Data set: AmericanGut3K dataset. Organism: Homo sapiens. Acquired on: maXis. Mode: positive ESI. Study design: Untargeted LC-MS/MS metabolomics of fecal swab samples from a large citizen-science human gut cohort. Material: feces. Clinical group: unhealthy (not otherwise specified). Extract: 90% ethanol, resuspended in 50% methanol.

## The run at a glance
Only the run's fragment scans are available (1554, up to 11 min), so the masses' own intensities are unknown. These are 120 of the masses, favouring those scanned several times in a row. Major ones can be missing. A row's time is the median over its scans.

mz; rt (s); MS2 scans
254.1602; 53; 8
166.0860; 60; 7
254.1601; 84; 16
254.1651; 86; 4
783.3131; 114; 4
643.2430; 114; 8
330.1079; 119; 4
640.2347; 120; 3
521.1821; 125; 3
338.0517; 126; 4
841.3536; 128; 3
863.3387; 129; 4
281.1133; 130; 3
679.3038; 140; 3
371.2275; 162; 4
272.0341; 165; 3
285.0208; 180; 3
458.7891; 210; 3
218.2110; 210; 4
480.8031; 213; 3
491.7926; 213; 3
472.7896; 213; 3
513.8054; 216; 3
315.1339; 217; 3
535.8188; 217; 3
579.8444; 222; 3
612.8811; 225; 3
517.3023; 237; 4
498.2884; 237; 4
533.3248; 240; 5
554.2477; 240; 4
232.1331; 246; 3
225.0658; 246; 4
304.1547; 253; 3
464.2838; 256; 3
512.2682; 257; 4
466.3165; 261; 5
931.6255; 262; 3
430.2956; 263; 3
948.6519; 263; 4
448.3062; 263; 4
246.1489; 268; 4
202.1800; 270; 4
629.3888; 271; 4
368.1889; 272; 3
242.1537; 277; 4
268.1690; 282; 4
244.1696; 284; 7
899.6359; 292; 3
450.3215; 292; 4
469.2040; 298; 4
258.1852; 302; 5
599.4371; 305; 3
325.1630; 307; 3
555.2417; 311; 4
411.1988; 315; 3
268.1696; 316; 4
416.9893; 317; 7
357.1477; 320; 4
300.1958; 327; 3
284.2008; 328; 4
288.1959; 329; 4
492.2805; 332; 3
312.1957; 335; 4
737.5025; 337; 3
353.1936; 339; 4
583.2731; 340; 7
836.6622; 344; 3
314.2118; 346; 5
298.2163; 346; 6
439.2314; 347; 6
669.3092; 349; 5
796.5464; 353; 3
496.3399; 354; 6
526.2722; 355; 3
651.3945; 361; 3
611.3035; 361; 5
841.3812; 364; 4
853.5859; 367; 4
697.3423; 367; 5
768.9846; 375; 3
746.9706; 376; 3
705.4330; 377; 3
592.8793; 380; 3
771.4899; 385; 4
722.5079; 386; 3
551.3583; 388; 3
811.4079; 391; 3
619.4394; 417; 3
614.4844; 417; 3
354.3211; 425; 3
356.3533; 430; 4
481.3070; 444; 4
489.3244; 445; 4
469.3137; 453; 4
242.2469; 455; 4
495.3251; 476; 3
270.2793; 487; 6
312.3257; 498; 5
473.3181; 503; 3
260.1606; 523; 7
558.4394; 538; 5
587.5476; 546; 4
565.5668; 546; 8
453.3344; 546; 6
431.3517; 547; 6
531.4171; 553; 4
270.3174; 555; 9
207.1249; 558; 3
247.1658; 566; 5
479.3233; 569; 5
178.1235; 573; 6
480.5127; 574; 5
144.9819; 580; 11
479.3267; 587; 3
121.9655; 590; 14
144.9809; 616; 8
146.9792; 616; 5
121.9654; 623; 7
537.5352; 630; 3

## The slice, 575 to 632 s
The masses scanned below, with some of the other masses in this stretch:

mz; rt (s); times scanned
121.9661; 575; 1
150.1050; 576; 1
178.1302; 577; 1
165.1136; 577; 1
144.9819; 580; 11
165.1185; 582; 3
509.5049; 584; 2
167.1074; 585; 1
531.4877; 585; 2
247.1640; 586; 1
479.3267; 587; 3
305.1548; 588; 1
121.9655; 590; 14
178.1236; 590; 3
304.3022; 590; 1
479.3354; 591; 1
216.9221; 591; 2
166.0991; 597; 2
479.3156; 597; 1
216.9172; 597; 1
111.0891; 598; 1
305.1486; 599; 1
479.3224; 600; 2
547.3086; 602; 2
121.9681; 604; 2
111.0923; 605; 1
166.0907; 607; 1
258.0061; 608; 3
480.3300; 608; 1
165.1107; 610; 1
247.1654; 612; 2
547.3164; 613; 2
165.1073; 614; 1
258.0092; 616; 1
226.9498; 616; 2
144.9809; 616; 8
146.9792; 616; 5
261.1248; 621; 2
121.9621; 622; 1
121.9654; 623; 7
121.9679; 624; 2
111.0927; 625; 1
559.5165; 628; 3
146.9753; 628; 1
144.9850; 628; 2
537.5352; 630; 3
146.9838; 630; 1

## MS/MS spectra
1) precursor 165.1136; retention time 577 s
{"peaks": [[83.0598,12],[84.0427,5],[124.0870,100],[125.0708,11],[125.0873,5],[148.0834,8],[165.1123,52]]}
Composition C8H13N4+; not identified further. This scan alone may not settle the call. (p = 0.98).
Peak assignments:
  m/z 83.0598 C4H7N2+
  m/z 124.0870 C6H10N3+
  m/z 165.1123 precursor

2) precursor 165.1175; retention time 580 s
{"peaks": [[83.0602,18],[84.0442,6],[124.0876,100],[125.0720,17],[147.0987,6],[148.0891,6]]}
No formula scored well. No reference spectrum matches.

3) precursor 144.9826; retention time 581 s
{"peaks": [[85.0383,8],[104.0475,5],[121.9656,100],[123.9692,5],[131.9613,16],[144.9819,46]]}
Likely inorganic or metal-containing ion. (p = 0.80)

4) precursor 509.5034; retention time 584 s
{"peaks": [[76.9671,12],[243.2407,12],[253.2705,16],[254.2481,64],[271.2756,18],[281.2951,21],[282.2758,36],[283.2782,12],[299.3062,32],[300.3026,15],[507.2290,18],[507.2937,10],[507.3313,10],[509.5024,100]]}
Ion formula probably C32H65N2O2+. This scan alone may not settle the call.

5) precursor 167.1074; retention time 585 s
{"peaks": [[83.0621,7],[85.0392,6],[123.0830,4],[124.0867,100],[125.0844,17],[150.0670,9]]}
No formula scored well. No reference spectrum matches.

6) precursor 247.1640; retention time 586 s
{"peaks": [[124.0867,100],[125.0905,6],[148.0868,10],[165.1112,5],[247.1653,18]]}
Possibly a dimer of the ion at 124.0867. By mass alone: 124.0867 C6H10N3+. No formula scored well. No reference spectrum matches.

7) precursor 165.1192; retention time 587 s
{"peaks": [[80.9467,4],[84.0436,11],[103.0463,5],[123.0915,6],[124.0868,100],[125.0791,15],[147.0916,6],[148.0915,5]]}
No formula scored well. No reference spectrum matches.

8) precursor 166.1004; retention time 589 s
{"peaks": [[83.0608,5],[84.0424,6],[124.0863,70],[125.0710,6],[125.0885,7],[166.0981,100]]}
No formula scored well. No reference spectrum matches.

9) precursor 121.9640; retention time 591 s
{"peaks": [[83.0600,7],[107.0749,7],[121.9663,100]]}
Likely inorganic or metal-containing ion. This scan alone may not settle the call. (p = 0.76)

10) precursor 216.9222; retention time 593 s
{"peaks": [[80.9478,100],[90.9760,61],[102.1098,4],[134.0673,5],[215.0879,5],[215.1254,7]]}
Likely inorganic or metal-containing ion. (p = 0.80)

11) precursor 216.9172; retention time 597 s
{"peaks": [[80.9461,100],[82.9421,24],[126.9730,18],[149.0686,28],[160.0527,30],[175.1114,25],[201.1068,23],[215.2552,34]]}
Likely inorganic or metal-containing ion. This scan alone may not settle the call. (p = 0.75)

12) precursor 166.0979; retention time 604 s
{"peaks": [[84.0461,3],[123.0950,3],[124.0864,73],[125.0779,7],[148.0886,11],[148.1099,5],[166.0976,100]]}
C8H12N3O+; most likely C8H11N3O as [M+H]+. No structure assigned. This scan alone may not settle the call. (p = 0.85).
Ranked candidates for C8H11N3O [M+H]+:
  N-(2,5-dimethylpyrimidin-4-yl)acetamide, CC(=O)Nc1nc(C)ncc1C (in silico): 0.06
  N-(2,6-dimethylpyrimidin-4-yl)acetamide, CC(=O)Nc1cc(C)nc(C)n1 (in silico): 0.05
  N-(4,6-dimethylpyrimidin-2-yl)acetamide, CC(=O)Nc1nc(C)cc(C)n1: 0.05
  none of these: 0.84
Peak assignments:
  m/z 124.0864 C6H10N3+
  m/z 166.0976 precursor

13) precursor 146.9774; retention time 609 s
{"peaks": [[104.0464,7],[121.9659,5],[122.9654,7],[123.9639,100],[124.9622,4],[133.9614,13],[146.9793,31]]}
Likely inorganic or metal-containing ion. (p = 0.80)

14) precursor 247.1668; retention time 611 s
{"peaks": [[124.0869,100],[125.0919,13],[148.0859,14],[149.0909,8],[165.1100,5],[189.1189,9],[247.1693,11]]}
Ion formula probably C12H19N6+. This scan alone may not settle the call. (p = 0.90).
Peak assignments:
  m/z 124.0869 C6H10N3+
  m/z 148.0859 C8H10N3+

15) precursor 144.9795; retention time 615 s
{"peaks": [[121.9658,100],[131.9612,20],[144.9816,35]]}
Likely inorganic or metal-containing ion. (p = 0.80)

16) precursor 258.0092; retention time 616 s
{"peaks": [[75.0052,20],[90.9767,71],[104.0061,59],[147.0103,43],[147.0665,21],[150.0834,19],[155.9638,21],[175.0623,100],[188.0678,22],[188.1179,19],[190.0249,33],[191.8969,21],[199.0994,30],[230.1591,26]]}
Likely inorganic or metal-containing ion. This scan alone may not settle the call. (p = 0.62)

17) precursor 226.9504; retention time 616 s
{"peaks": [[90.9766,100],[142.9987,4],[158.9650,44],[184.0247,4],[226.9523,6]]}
Likely salt cluster ion. (p = 0.80)

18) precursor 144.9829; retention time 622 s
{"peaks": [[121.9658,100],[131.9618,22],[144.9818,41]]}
Likely inorganic or metal-containing ion. (p = 0.80)

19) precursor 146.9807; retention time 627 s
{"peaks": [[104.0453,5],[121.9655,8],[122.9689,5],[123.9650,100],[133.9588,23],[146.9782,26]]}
Likely inorganic or metal-containing ion. (p = 0.80)

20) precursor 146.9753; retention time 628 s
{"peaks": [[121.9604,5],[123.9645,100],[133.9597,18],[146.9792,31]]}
Likely inorganic or metal-containing ion. (p = 0.80)

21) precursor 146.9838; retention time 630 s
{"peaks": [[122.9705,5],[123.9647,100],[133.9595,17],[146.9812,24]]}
Likely inorganic or metal-containing ion. (p = 0.80)

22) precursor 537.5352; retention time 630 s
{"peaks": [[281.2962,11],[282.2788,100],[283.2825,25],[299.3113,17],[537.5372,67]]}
C34H69N2O2+; most likely C34H68N2O2 as [M+H]+. No structure assigned. This scan alone may not settle the call. (p = 0.93).
Ranked candidates for C34H68N2O2 [M+H]+:
  N-[2-(hexadecanoylamino)ethyl]hexadecanamide, CCCCCCCCCCCCCCCC(=O)NCCNC(=O)CCCCCCCCCCCCCCC: 0.45
  none of these: 0.55
Peak assignments:
  m/z 282.2788 C18H36NO+
  m/z 537.5372 precursor

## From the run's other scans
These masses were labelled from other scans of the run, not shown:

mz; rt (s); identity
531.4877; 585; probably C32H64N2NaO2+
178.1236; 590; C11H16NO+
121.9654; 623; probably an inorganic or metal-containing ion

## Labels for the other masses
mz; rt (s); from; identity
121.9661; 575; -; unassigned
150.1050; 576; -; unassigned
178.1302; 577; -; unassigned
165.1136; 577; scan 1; probably C8H13N4+
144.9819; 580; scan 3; probably an inorganic or metal-containing ion
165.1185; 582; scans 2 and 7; unassigned
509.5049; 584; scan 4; tentatively C32H65N2O2+
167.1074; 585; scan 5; unassigned
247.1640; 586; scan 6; unassigned
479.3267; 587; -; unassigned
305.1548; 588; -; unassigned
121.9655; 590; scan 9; probably an inorganic or metal-containing ion
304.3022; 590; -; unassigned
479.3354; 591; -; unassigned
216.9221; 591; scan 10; probably an inorganic or metal-containing ion
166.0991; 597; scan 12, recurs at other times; probably C8H11N3O [M+H]+ (perhaps background, or a peak's tail)
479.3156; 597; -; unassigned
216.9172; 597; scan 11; probably an inorganic or metal-containing ion
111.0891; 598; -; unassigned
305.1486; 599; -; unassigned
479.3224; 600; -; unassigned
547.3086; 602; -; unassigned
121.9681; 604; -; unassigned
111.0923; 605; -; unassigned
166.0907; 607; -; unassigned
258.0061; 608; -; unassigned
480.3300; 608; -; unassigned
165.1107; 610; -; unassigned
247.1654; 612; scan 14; tentatively C12H19N6+
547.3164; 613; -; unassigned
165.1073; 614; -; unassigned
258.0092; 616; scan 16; probably an inorganic or metal-containing ion
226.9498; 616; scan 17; probably a salt cluster ion
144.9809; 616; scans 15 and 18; probably an inorganic or metal-containing ion
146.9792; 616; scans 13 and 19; probably an inorganic or metal-containing ion
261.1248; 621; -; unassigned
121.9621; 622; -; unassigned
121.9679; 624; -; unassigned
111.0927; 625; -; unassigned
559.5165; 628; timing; probably [M+Na]+ of the molecule that gives 537.5352 (C34H68N2O2)
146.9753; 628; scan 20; probably an inorganic or metal-containing ion
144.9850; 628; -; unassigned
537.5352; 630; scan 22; probably C34H68N2O2 [M+H]+
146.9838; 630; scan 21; probably an inorganic or metal-containing ion

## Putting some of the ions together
- At 630 s, 2 masses probably come from one molecule, C34H68N2O2: 537.5352 [M+H]+ and 559.5165 [M+Na]+.